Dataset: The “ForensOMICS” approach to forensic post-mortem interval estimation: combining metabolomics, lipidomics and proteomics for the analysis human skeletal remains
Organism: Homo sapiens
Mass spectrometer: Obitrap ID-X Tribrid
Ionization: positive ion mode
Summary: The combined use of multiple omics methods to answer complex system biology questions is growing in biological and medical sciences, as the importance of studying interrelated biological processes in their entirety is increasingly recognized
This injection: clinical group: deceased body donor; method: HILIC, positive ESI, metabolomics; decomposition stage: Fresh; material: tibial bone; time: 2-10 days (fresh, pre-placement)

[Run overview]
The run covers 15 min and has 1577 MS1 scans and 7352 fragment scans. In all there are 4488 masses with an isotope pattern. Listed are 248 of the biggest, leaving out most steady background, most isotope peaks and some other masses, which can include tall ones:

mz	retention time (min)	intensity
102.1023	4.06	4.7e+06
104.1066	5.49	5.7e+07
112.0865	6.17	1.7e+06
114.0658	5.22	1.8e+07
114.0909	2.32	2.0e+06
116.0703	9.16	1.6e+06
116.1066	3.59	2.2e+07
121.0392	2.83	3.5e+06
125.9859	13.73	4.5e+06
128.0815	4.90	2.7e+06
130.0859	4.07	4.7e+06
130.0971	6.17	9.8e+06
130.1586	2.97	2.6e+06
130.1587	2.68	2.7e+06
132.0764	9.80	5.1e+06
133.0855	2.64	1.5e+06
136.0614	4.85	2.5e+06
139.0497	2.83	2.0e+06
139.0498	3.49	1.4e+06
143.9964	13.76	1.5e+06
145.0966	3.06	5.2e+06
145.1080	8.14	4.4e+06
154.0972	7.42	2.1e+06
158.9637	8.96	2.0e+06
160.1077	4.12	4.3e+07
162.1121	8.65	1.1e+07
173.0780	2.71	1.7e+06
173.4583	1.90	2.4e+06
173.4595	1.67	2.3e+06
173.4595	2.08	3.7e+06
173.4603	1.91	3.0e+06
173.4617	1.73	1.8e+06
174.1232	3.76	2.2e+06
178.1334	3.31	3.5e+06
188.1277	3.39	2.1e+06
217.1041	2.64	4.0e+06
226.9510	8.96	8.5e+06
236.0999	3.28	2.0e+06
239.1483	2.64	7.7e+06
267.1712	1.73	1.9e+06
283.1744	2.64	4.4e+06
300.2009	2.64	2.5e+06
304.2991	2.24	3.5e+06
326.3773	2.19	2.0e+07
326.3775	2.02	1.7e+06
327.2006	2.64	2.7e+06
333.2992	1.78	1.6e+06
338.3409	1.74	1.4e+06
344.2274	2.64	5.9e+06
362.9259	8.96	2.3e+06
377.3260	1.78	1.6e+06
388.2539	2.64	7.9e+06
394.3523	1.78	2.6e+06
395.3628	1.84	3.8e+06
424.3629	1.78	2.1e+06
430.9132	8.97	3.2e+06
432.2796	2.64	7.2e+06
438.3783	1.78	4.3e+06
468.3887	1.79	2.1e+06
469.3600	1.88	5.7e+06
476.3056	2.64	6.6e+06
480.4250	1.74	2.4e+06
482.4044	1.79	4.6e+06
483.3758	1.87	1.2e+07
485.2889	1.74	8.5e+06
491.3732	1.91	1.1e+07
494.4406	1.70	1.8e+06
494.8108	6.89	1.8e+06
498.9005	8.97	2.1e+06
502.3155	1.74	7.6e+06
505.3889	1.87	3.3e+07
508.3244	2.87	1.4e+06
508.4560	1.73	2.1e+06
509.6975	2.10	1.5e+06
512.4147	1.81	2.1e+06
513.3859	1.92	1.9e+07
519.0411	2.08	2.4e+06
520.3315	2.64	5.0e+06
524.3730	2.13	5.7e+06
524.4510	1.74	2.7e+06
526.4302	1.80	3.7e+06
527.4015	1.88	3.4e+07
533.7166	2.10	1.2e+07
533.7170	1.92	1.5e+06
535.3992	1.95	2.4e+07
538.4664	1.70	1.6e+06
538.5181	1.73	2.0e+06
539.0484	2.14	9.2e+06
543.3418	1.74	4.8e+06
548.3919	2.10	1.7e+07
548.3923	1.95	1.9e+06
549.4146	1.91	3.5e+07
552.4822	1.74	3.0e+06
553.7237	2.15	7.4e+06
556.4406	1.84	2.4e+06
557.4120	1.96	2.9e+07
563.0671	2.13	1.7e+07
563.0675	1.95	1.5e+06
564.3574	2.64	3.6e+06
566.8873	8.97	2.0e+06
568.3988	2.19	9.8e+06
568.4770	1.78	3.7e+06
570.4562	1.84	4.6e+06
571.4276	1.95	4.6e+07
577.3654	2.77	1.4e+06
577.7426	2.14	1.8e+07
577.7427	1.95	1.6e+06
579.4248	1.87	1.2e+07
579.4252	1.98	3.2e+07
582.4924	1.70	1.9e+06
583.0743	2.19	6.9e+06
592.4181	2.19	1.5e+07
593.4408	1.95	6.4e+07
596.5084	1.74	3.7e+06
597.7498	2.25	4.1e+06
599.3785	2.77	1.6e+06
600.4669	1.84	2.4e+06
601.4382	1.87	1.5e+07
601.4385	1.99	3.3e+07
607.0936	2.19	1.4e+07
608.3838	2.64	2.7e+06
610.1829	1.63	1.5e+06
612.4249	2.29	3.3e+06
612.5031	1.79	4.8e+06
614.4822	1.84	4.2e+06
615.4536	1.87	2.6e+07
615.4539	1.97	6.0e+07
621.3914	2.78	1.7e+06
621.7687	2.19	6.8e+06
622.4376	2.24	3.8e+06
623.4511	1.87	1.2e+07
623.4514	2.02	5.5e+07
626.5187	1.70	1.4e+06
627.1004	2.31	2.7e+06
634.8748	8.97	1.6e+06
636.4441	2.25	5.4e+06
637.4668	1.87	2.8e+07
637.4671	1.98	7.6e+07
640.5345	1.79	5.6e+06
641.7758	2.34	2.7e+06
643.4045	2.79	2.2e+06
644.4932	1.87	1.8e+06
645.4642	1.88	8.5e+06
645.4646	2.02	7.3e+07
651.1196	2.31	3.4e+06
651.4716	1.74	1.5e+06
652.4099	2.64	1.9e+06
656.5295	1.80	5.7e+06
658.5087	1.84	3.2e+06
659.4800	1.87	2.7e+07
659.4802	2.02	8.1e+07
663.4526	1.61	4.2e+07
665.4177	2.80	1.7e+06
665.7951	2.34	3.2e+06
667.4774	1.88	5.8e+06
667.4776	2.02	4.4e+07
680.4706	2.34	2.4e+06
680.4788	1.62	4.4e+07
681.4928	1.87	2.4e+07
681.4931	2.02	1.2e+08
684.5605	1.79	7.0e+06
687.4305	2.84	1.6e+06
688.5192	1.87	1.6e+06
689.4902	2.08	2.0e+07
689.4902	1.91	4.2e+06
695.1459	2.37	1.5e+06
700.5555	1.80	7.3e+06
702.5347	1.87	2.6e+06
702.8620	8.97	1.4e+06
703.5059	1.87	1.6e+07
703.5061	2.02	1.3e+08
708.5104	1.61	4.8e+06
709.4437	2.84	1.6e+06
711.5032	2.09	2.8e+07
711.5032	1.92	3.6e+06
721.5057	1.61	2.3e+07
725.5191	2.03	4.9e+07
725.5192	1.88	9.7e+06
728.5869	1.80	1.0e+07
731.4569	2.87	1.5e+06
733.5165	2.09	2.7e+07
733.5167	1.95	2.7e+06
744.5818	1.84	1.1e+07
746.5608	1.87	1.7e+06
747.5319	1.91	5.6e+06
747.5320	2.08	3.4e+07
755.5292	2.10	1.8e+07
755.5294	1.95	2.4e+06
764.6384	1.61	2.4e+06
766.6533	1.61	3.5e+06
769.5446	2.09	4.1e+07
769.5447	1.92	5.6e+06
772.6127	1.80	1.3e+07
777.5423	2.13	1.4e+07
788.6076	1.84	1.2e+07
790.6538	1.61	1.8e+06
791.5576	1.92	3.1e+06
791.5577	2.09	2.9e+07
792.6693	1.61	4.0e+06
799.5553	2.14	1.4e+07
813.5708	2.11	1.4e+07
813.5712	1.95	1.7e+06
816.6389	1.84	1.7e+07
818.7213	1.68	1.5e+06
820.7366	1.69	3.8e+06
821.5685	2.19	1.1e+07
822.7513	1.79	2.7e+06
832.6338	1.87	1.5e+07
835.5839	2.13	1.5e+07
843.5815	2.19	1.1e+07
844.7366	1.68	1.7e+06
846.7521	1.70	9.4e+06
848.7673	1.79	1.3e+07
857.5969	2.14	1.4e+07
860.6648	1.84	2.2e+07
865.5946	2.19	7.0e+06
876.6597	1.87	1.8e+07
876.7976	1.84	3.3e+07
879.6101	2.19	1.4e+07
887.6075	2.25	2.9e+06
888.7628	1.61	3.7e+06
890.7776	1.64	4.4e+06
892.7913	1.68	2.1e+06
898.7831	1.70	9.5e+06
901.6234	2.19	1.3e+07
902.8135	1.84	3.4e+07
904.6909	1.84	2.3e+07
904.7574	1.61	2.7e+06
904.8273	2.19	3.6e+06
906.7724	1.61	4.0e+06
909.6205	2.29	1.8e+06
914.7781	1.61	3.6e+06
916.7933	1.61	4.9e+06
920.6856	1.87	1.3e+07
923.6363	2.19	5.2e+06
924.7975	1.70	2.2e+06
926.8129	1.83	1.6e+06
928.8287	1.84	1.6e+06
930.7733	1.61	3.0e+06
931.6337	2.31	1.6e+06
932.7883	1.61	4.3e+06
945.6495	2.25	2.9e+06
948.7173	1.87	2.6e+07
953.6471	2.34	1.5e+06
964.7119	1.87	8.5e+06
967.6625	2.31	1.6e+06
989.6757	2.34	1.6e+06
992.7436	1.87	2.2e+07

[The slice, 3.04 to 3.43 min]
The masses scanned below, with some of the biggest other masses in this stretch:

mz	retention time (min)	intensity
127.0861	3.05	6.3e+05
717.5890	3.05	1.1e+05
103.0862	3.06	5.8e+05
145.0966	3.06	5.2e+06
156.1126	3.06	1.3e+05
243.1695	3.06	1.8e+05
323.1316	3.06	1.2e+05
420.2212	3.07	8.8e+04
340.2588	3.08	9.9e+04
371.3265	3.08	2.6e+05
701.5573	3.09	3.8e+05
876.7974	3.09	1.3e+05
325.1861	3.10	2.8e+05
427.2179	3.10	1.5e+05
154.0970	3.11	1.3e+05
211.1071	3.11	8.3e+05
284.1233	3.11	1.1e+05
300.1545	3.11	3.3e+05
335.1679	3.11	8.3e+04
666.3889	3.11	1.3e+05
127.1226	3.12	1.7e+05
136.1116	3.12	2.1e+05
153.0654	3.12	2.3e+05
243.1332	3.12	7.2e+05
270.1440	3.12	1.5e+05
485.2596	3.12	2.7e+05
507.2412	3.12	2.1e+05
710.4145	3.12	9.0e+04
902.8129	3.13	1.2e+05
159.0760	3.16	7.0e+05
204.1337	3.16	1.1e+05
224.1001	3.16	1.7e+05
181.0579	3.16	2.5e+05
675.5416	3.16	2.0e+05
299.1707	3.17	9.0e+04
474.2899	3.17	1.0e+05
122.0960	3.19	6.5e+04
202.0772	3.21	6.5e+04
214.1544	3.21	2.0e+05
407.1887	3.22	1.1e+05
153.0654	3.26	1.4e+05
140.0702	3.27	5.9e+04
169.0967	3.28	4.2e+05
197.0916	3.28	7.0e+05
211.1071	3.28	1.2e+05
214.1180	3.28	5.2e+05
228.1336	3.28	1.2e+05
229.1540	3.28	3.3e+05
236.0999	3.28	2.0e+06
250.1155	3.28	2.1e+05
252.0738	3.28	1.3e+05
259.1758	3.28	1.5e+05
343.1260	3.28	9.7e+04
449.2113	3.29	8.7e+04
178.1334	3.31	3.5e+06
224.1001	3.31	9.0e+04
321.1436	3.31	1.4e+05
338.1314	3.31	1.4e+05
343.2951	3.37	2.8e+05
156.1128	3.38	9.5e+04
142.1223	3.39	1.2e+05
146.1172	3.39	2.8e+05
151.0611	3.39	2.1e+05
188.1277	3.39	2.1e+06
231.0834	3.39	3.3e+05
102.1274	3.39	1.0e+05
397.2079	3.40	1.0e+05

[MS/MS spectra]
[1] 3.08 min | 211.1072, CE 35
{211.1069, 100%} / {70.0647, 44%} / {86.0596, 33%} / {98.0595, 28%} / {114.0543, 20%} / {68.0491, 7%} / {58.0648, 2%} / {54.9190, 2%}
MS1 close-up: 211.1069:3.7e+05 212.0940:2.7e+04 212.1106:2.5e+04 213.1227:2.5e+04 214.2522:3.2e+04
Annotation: [M+H]+ of C10H14N2O3; a weak lead is Cyclic-Pro-hyp, O=C1C2CC(O)CN2C(=O)C2CCCN12 or something close to it. Likely class: Carboxylic acids and derivatives.
Assigned peaks: 68.0491 = C4H6N+; 70.0647 = C4H8N+; 86.0596 = C4H8NO+; 98.0595 = C5H8NO+; 114.0543 = C5H8NO2+ (C5H7NO lost); 211.1069 = C10H15N2O3+ (precursor)

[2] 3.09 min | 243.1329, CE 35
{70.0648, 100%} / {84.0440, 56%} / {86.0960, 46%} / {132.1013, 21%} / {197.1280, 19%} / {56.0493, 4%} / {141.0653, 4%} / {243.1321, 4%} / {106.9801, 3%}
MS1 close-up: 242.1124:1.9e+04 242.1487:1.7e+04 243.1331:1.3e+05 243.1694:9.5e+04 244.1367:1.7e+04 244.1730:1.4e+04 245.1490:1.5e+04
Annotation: Ion formula C11H19N2O4+; adduct and structure open. Likely class: Carboxylic acids and derivatives.
Assigned peaks: 56.0493 = C3H6N+; 70.0648 = C4H8N+; 84.0440 = C4H6NO+; 86.0960 = C5H12N+; 132.1013 = C6H14NO2+; 197.1280 = C10H17N2O2+ (CH2O2 lost); 243.1321 = C11H19N2O4+ (precursor)

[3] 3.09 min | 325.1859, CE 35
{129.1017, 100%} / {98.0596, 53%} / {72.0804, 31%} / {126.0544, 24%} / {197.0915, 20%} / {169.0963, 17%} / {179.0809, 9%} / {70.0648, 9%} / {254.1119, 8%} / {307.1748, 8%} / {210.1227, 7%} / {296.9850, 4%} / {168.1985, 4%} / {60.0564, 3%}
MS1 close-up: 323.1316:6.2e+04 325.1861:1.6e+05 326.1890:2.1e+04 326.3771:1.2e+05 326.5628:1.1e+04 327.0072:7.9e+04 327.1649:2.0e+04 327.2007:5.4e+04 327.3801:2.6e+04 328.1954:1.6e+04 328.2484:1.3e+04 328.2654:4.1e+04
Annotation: C15H25N4O4+; most likely C15H24N4O4 as [M+H]+. No structure assigned. Likely class: Carboxylic acids and derivatives.
Possible structures for C15H24N4O4 [M+H]+ (probability): CC(NC(=O)C1CCCN1C=O)C(=O)NCC(=O)N1CCCC1 (in silico), p=16%; something else, p=84%
Assigned peaks: 70.0648 = C4H8N+; 72.0804 = C4H10N+; 98.0596 = C5H8NO+; 126.0544 = C6H8NO2+; 129.1017 = C6H13N2O+; 169.0963 = C8H13N2O2+; 179.0809 = C9H11N2O2+; 197.0915 = C9H13N2O3+; 210.1227 = C10H16N3O2+; 254.1119 = C11H16N3O4+ (C4H9N lost); 307.1748 = C15H23N4O3+ (H2O lost)

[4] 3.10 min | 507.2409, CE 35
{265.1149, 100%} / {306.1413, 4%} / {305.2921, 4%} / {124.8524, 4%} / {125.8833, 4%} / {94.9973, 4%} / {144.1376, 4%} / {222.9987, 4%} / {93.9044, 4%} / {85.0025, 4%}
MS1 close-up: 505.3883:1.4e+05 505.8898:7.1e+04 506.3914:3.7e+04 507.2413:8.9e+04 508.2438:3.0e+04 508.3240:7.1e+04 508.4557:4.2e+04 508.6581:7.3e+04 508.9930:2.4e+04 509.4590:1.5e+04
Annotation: Comes out with scan 2, and the two masses fit one molecule, C11H18N2O4, as [M+H]+ there and [2M+Na]+ here. That would make the ion C22H36N4NaO8+.
Assigned peaks: 265.1149 = C11H18N2NaO4+; 306.1413 = C13H21N3NaO4+

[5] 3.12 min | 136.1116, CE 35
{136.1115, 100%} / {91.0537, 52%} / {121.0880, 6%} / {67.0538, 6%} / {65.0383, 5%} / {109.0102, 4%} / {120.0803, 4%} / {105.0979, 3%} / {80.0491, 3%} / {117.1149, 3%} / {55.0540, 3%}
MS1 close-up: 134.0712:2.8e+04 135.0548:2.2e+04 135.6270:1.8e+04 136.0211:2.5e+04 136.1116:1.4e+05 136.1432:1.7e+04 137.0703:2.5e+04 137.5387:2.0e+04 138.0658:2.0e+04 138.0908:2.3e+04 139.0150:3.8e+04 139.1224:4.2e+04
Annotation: Ion formula C9H14N+; adduct and structure open. Likely class: Benzene and substituted derivatives.
Assigned peaks: 55.0540 = C4H7+ (C5H7N lost); 65.0383 = C5H5+ (C4H9N lost); 67.0538 = C5H7+ (C4H7N lost); 80.0491 = C5H6N+ (C4H8 lost); 91.0537 = C7H7+ (C2H7N lost); 120.0803 = C8H10N+ (CH4 lost); 121.0880 = C8H11N+•; 136.1115 = C9H14N+ (precursor)

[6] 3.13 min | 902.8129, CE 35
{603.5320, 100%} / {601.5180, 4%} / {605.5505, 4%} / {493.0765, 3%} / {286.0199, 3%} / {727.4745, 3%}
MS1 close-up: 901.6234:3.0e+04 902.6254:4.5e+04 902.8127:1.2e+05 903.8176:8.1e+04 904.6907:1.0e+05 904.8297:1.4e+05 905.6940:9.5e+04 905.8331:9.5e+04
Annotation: [M+NH4]+ of TG 54:3, C57H104O6 (rule-based lipid annotation).
Assigned peaks: 601.5180 = C39H69O4+; 603.5320 = C39H71O4+

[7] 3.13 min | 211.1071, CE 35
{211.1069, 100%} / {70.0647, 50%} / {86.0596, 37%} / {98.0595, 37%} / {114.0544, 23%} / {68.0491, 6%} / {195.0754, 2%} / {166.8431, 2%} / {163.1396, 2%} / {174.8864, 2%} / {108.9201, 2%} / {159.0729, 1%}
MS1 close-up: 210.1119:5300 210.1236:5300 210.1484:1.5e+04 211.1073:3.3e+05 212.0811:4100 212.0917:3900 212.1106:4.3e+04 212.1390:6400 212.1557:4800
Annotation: [M+H]+ of C10H14N2O3; a weak lead is Cyclic-Pro-hyp, O=C1C2CC(O)CN2C(=O)C2CCCN12 or something close to it. Likely class: Carboxylic acids and derivatives.
Assigned peaks: 68.0491 = C4H6N+; 70.0647 = C4H8N+; 86.0596 = C4H8NO+; 98.0595 = C5H8NO+; 114.0544 = C5H8NO2+ (C5H7NO lost); 211.1069 = C10H15N2O3+ (precursor)

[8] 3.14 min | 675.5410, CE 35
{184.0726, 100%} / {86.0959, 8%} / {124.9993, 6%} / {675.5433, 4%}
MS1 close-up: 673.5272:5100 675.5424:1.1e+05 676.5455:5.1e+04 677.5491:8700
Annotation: C37H76N2O6P+; most likely C37H75N2O6P as [M+H]+. No structure assigned.
Assigned peaks: 86.0959 = C5H12N+; 124.9993 = C2H6O4P+; 184.0726 = C5H15NO4P+; 675.5433 = C37H76N2O6P+ (precursor)

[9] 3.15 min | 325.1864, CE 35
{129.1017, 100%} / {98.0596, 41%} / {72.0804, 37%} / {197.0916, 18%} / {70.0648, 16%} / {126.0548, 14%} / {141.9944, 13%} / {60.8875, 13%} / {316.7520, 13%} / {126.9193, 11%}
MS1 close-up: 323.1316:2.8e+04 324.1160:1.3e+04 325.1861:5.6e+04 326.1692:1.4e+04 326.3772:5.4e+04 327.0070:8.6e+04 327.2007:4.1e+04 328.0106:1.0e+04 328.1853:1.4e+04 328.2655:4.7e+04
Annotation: C15H25N4O4+; most likely C15H24N4O4 as [M+H]+. No structure assigned.
Possible structures for C15H24N4O4 [M+H]+ (probability): CC(NC(=O)C1CCCN1C=O)C(=O)NCC(=O)N1CCCC1 (in silico), p=16%; something else, p=84%
Assigned peaks: 70.0648 = C4H8N+; 72.0804 = C4H10N+; 98.0596 = C5H8NO+; 126.0548 = C6H8NO2+; 129.1017 = C6H13N2O+; 197.0916 = C9H13N2O3+

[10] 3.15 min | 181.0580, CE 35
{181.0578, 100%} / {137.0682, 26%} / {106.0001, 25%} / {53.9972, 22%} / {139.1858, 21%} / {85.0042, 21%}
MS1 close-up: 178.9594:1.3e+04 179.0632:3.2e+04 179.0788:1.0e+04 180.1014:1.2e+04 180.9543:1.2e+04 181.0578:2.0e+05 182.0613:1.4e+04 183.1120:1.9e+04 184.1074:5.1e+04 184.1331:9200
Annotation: Best ion formula, uncertain: C6H10N2NaO3+.
Possible structures for C6H10N2O3 [M+Na]+ (probability): oxiracetam, NC(=O)CN1CC(O)CC1=O, p=10%; something else, p=90%
Assigned peaks: 53.9972 = C2NO+; 137.0682 = C5H10N2NaO+ (CO2 lost); 181.0578 = C6H10N2NaO3+ (precursor)

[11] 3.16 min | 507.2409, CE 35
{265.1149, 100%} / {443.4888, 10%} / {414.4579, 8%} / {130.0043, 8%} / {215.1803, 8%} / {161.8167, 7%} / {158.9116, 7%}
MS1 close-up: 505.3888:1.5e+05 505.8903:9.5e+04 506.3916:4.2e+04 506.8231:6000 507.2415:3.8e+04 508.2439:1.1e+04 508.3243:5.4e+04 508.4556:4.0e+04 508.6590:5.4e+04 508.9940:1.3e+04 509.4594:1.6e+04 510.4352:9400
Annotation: Comes out with scan 2, and the two masses fit one molecule, C11H18N2O4, as [M+H]+ there and [2M+Na]+ here. So this ion is probably C22H36N4NaO8+.
Assigned peaks: 265.1149 = C11H18N2NaO4+

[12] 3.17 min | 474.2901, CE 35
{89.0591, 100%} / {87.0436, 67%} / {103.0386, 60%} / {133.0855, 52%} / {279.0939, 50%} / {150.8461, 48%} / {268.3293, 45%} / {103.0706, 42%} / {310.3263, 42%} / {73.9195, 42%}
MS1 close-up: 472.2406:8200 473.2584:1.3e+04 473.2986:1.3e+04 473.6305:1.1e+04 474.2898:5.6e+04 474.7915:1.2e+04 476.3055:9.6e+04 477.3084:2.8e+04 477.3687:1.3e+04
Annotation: C20H44NO11+; most likely C20H40O11 as [M+NH4]+. No structure assigned. A better scan would help confirm this.
Possible structures for C20H40O11 [M+NH4]+ (probability): CCOC(=O)COCCOCCOCCOCCOCCOCCOCCOCCO (in silico), p=11%; COC(=O)CCOCCOCCOCCOCCOCCOCCOCCOCCO, p=5%; something else, p=84%
Assigned peaks: 87.0436 = C4H7O2+; 89.0591 = C4H9O2+; 103.0386 = C4H7O3+; 133.0855 = C6H13O3+

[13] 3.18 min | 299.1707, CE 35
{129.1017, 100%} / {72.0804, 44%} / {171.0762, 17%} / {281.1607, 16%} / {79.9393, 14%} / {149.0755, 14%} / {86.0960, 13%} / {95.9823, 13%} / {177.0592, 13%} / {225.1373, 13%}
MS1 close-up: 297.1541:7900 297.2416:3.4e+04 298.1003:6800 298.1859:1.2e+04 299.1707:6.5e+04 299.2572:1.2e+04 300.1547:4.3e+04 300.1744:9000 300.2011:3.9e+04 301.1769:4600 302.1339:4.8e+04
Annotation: C13H23N4O4+; most likely C13H22N4O4 as [M+H]+. No structure assigned. Likely class: Carboxylic acids and derivatives.
Assigned peaks: 72.0804 = C4H10N+; 86.0960 = C5H12N+; 129.1017 = C6H13N2O+; 171.0762 = C7H11N2O3+; 281.1607 = C13H21N4O3+ (H2O lost)

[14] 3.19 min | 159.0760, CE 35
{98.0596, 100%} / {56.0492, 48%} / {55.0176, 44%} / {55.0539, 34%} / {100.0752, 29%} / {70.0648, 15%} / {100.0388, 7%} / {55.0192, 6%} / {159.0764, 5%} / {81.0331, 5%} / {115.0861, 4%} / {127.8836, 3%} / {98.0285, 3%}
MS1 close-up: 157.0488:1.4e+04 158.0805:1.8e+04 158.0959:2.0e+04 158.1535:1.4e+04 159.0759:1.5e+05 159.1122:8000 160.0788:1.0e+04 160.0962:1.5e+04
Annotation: Ion formula C6H11N2O3+; adduct and structure open.
Possible structures for C6H10N2O3 [M+H]+ (probability): (5-oxopyrrolidin-2-yl)methylcarbamic acid, O=C(O)NCC1CCC(=O)N1, p=8%; 3-(2-oxo-1,3-oxazolidin-5-yl)propanamide, NC(=O)CCC1CNC(=O)O1, p=5%; (6-oxopiperidin-3-yl)carbamic acid, O=C(O)NC1CCC(=O)NC1, p=3%; something else, p=84%
Assigned peaks: 55.0176 = C3H3O+; 55.0539 = C4H7+; 56.0492 = C3H6N+; 70.0648 = C4H8N+ (C2H3NO3 lost); 81.0331 = C5H5O+ (CH6N2O2 lost); 98.0596 = C5H8NO+ (CH3NO2 lost); 100.0388 = C4H6NO2+ (C2H5NO lost); 100.0752 = C5H10NO+ (CHNO2 lost); 159.0764 = C6H11N2O3+ (precursor)

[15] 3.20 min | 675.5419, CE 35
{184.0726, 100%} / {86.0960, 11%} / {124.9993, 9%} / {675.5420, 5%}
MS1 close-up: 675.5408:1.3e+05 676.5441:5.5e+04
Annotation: sphingomyelin; SM 32:1;O2; C37H75N2O6P; [M+H]+.
Assigned peaks: 86.0960 = C5H12N+; 124.9993 = C2H6O4P+; 184.0726 = C5H15NO4P+; 675.5420 = C37H76N2O6P+ (precursor)

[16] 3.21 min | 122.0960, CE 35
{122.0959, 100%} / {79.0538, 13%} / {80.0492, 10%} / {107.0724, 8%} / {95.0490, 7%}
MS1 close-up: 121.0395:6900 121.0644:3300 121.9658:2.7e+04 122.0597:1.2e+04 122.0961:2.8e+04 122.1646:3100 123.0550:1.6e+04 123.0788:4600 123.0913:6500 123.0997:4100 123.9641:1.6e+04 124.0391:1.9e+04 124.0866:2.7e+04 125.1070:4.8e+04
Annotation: C8H12N+; most likely C8H11N as [M+H]+. No structure assigned.
Possible structures for C8H11N [M+H]+ (probability): N,N-Dimethylaniline, CN(C)c1ccccc1, p=8%; 3,4-Dimethylaniline, Cc1ccc(N)cc1C, p=6%; something else, p=86%
Assigned peaks: 79.0538 = C6H7+ (C2H5N lost); 80.0492 = C5H6N+ (C3H6 lost); 107.0724 = C7H9N+•; 122.0959 = C8H12N+ (precursor)

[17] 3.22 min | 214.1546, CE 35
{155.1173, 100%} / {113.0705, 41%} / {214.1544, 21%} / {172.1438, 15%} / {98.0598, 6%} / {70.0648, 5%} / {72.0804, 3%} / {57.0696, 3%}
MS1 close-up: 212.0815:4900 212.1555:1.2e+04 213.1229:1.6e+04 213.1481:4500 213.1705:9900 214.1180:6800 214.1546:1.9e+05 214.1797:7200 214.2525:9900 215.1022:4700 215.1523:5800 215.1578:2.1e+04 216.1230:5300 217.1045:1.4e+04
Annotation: Ion formula C10H20N3O2+; adduct and structure open.
Assigned peaks: 70.0648 = C4H8N+; 98.0598 = C5H8NO+; 113.0705 = C5H9N2O+; 155.1173 = C8H15N2O+ (C2H5NO lost); 172.1438 = C8H18N3O+ (C2H2O lost); 214.1544 = C10H20N3O2+ (precursor)

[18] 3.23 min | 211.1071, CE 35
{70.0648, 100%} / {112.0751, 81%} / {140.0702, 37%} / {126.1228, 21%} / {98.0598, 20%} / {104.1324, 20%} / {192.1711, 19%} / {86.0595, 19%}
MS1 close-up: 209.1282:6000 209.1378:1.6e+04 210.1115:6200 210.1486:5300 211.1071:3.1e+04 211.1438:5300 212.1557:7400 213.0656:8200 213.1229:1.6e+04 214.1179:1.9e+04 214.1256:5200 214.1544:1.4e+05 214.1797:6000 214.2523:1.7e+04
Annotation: Ion formula C10H15N2O3+; adduct and structure open. Likely class: Carboxylic acids and derivatives.
Possible structures for C10H16N2O4 [M+H-H2O]+ (probability): CC(=O)N1CCCC1C(=O)NC(C)C(=O)O (in silico), p=15%; something else, p=85%
Assigned peaks: 70.0648 = C4H8N+; 86.0595 = C4H8NO+; 98.0598 = C5H8NO+; 112.0751 = C6H10NO+ (C4H5NO2 lost); 140.0702 = C7H10NO2+ (C3H5NO lost)

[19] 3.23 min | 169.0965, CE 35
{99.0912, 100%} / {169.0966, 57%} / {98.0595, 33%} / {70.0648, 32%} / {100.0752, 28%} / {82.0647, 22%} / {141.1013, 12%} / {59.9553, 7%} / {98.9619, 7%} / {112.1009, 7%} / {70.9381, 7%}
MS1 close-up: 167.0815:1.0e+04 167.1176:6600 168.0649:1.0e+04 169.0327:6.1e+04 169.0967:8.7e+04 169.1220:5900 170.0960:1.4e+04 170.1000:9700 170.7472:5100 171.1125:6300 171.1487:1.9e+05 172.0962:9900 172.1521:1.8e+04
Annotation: Ion formula C8H13N2O2+; adduct and structure open. A better scan would help confirm this.
Assigned peaks: 70.0648 = C4H8N+ (C4H5NO2 lost); 82.0647 = C5H8N+ (C3H5NO2 lost); 98.0595 = C5H8NO+ (C3H5NO lost); 99.0912 = C5H11N2+ (C3H2O2 lost); 100.0752 = C5H10NO+ (C3H3NO lost); 141.1013 = C7H13N2O+ (CO lost); 169.0966 = C8H13N2O2+ (precursor)

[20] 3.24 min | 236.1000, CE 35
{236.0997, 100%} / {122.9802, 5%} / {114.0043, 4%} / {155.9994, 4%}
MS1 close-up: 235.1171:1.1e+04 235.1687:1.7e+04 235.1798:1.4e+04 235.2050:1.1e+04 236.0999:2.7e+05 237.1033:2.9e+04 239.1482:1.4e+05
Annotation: Ion formula C9H15N3NaO3+; adduct and structure open. This ion alone may not settle the call.

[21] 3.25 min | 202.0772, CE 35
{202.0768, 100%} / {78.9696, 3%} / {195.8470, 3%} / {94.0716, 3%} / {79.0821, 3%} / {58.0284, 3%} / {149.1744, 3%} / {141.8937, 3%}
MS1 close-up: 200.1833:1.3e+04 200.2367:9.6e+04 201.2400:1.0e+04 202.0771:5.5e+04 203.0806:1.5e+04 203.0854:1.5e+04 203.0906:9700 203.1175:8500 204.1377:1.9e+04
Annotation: Reads as inorganic or metal-containing ion. A better scan would help confirm this.

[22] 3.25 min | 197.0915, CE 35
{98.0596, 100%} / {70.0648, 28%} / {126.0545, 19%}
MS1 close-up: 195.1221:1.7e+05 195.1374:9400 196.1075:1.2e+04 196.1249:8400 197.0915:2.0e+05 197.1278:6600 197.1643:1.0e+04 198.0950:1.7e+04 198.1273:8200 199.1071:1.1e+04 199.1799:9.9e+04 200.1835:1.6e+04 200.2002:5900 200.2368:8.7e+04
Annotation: Ion formula C9H13N2O3+; adduct and structure open.
Possible structures for C9H14N2O4 [M+H-H2O]+ (probability): 2-[[2-(2-oxopyrrolidin-1-yl)acetyl]amino]propanoic acid, CC(NC(=O)CN1CCCC1=O)C(=O)O, p=23%; something else, p=77%
Assigned peaks: 70.0648 = C4H8N+; 98.0596 = C5H8NO+ (C4H5NO2 lost); 126.0545 = C6H8NO2+ (C3H5NO lost)

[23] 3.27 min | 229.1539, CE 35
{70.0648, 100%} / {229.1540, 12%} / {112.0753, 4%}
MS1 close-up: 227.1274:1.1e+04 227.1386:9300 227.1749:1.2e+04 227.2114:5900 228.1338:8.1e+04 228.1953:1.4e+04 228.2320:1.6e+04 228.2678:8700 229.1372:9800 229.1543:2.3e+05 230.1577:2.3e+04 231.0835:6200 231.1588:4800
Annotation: Ion formula C11H21N2O3+; adduct and structure open. Likely class: Carboxylic acids and derivatives.
Possible structures for C11H20N2O3 [M+H]+ (probability): Pro-ile, CCC(C)C(NC(=O)C1CCCN1)C(=O)O, p=25%; something else, p=75%
Assigned peaks: 70.0648 = C4H8N+; 229.1540 = C11H21N2O3+ (precursor)

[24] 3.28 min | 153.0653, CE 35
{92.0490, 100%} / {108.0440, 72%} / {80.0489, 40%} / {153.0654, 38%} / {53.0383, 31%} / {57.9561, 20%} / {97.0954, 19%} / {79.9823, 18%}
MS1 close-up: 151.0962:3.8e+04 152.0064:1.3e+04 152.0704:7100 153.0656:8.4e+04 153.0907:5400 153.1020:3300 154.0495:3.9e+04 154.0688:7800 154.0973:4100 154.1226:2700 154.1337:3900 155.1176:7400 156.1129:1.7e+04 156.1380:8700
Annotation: Likely N1-Methyl-4-pyridone-3-carboxamide, Cn1ccc(=O)c(C(N)=O)c1 (C7H8N2O2, [M+H]+). Likely class: Pyridines and derivatives.
Possible structures for C7H8N2O2 [M+H]+ (probability): N1-Methyl-4-pyridone-3-carboxamide, Cn1ccc(=O)c(C(N)=O)c1, p=73%; N1-Methyl-2-pyridone-5-carboxamide, Cn1cc(C(N)=O)ccc1=O, p=19%; something else, p=8%
Assigned peaks: 53.0383 = C4H5+; 80.0489 = C5H6N+ (C2H3NO2 lost); 92.0490 = C6H6N+ (CH3NO2 lost); 108.0440 = C6H6NO+ (CH3NO lost); 153.0654 = C7H9N2O2+ (precursor)

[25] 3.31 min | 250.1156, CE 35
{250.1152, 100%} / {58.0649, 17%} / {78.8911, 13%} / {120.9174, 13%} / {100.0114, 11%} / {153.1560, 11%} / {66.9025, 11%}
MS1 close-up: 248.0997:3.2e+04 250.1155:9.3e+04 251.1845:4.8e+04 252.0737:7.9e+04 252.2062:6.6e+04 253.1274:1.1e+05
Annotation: Ion formula C10H17N3NaO3+; adduct and structure open. This ion alone may not settle the call.

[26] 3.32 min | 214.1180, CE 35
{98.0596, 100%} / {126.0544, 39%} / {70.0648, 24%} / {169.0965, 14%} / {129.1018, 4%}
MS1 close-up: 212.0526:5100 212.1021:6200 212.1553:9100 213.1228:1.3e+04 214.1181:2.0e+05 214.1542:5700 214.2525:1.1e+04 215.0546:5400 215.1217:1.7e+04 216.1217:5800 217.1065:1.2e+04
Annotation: Comes out with scan 20, and the two masses fit one molecule, C9H15N3O3, as [M+Na]+ there and [M+H]+ here. That would make the ion C9H16N3O3+.
Possible structures for C9H15N3O3 [M+H]+ (probability): CC(NC(=O)C1CCCN1C=O)C(N)=O (in silico), p=13%; 2-[[2-(2-oxopyrrolidin-1-yl)acetyl]amino]propanamide, CC(NC(=O)CN1CCCC1=O)C(N)=O, p=8%; something else, p=79%
Assigned peaks: 70.0648 = C4H8N+; 98.0596 = C5H8NO+; 126.0544 = C6H8NO2+ (C3H8N2O lost); 169.0965 = C8H13N2O2+ (CH3NO lost)

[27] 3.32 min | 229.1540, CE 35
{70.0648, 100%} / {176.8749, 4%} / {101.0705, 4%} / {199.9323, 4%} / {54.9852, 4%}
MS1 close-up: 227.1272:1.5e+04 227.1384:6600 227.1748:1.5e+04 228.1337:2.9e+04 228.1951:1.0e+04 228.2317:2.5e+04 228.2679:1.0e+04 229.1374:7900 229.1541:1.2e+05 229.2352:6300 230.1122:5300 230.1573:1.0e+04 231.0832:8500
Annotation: Best ion formula, uncertain: C11H21N2O3+.
Possible structures for C11H20N2O3 [M+H]+ (probability): Pro-ile, CCC(C)C(NC(=O)C1CCCN1)C(=O)O, p=25%; something else, p=75%
Assigned peaks: 70.0648 = C4H8N+

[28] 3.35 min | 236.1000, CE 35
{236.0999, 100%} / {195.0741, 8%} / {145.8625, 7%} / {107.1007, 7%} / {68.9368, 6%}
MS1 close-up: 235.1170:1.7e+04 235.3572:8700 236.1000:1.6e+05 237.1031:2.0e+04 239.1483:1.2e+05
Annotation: Comes out with scan 26, and the two masses fit one molecule, C9H15N3O3, as [M+H]+ there and [M+Na]+ here. So this ion is probably C9H15N3NaO3+.

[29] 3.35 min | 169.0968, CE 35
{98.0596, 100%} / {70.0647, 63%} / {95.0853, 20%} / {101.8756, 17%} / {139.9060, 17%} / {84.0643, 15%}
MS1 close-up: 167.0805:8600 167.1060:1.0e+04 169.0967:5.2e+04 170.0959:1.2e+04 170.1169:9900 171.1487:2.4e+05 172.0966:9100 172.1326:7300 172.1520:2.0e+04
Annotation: Comes out with scan 26, which has this ion among its fragments, so it may be a piece formed before the scan. Without that clue: C8H13N2O2+; most likely C8H12N2O2 as [M+H]+. No structure assigned.
Assigned peaks: 70.0647 = C4H8N+ (C4H5NO2 lost); 95.0853 = C7H11+ (CH2N2O2 lost); 98.0596 = C5H8NO+ (C3H5NO lost)

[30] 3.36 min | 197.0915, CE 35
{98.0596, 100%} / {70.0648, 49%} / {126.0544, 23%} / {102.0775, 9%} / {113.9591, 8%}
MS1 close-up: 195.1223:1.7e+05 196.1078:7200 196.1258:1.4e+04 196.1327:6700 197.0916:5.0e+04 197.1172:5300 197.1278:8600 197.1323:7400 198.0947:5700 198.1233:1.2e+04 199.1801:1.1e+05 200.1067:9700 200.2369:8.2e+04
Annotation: Appears at about the same time as scan 26, and the two masses fit one molecule, C9H15N3O3, as [M+H]+ there and [M+H-NH3]+ here. So this ion is probably C9H13N2O3+.
Possible structures for C9H14N2O4 [M+H-H2O]+ (probability): 2-[[2-(2-oxopyrrolidin-1-yl)acetyl]amino]propanoic acid, CC(NC(=O)CN1CCCC1=O)C(=O)O, p=23%; something else, p=77%
Assigned peaks: 70.0648 = C4H8N+; 98.0596 = C5H8NO+ (C4H5NO2 lost); 126.0544 = C6H8NO2+ (C3H5NO lost)

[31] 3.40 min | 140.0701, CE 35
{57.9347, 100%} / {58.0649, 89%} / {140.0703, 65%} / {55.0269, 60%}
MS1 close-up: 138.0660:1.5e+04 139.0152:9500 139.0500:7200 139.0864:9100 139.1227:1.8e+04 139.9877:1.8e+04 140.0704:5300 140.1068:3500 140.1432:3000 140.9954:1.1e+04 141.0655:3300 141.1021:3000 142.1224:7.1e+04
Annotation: Appears at about the same time as scan 18, which has this ion among its fragments, so it may be a piece formed before the scan. Going by this scan only: Best ion formula, uncertain: C7H10NO2+. Some main peaks are unassigned, so the spectrum may be mixed. The spectrum may be mixed.

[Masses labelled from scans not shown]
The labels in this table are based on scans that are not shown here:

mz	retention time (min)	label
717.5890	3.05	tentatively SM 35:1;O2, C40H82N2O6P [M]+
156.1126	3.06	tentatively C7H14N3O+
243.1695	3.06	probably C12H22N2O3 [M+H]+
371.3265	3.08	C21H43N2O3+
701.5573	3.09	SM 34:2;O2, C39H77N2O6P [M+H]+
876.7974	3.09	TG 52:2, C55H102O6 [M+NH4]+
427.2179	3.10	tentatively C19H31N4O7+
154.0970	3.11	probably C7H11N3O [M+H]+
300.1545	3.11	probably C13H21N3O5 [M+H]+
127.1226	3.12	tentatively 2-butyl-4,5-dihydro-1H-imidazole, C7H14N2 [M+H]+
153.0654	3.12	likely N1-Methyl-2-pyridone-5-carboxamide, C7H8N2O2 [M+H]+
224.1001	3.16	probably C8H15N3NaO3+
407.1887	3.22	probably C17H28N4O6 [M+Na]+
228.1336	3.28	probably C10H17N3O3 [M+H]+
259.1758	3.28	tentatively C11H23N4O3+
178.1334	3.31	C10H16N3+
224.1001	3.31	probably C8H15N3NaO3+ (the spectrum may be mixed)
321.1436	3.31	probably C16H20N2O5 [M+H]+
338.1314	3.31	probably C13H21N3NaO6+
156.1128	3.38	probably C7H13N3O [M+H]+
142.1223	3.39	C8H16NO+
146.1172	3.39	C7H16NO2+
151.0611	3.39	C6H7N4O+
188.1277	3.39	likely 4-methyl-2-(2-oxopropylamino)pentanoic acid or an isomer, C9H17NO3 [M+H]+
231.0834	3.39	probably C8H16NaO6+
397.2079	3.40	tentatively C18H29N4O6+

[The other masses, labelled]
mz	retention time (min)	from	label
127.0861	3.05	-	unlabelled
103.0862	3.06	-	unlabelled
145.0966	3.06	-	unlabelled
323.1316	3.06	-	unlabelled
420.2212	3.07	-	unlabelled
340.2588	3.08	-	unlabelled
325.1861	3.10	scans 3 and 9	probably C15H24N4O4 [M+H]+
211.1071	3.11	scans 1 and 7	tentatively Cyclic-Pro-hyp or an isomer, C10H14N2O3 [M+H]+
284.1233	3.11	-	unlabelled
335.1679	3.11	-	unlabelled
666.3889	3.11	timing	probably [2M+NH4]+ of the molecule that gives 325.1861 (C15H24N4O4)
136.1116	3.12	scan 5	C9H14N+
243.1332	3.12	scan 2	C11H19N2O4+, which with 485.2596 and 507.2412 fits [M+H]+ of C11H18N2O4
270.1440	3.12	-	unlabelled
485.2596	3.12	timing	probably [2M+H]+ of the molecule that gives 243.1332 (C11H18N2O4)
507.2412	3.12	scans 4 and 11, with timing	probably [2M+Na]+ of the molecule that gives 243.1332 (C11H18N2O4)
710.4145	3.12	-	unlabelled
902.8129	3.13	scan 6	TG 54:3, C57H104O6 [M+NH4]+
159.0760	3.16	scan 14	C6H11N2O3+
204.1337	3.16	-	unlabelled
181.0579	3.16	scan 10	tentatively C6H10N2NaO3+
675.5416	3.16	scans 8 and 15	SM 32:1;O2, C37H75N2O6P [M+H]+
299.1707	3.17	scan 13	probably C13H22N4O4 [M+H]+
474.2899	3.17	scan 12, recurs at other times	probably C20H40O11 [M+NH4]+ (perhaps background, or a peak's tail)
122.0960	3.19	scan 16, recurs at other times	probably C8H11N [M+H]+ (perhaps background, or a peak's tail)
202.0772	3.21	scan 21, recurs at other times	probably an inorganic or metal-containing ion (perhaps background, or a peak's tail)
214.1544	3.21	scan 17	C10H20N3O2+
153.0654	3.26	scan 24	likely N1-Methyl-4-pyridone-3-carboxamide, C7H8N2O2 [M+H]+
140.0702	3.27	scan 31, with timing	C7H10NO2+, probably an in-source fragment of the molecule that gives 211.1071 (C10H15N2O3+)
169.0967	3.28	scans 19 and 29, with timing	C8H13N2O2+, probably an in-source fragment of the molecule that gives 214.1180 (C9H15N3O3)
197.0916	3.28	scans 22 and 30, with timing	probably [M+H-NH3]+ of the molecule that gives 214.1180 (C9H15N3O3)
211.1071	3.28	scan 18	C10H15N2O3+
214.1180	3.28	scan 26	probably C9H15N3O3 [M+H]+
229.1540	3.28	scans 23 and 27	C11H21N2O3+
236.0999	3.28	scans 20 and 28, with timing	probably [M+Na]+ of the molecule that gives 214.1180 (C9H15N3O3)
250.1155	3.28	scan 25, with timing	probably [M+Na]+ of the molecule that gives 228.1336 (C10H17N3O3)
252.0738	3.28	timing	probably [M+K]+ of the molecule that gives 214.1180 (C9H15N3O3)
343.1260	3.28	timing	probably [M+Na]+ of the molecule that gives 321.1436 (C16H20N2O5)
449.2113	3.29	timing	probably [2M+Na]+ of the molecule that gives 214.1180 (C9H15N3O3)
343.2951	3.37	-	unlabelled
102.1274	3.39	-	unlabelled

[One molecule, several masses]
- At 3.10 min, 2 masses probably come from one molecule, C15H24N4O4: 325.1861 [M+H]+ and 666.3889 [2M+NH4]+.
- At 3.12 min, 3 masses probably come from one molecule, C11H18N2O4: 243.1332 [M+H]+, 485.2596 [2M+H]+ and 507.2412 [2M+Na]+.
- At 3.28 min, 6 masses probably come from one molecule, C9H15N3O3: 214.1180 [M+H]+, 236.0999 [M+Na]+, 252.0738 [M+K]+, 449.2113 [2M+Na]+, 197.0916 [M+H-NH3]+ and 169.0967 fragment.
- At 3.28 min, 2 masses probably come from one molecule, C10H17N3O3: 228.1336 [M+H]+ and 250.1155 [M+Na]+.
- At 3.31 min, 2 masses probably come from one molecule, C16H20N2O5: 321.1436 [M+H]+ and 343.1260 [M+Na]+.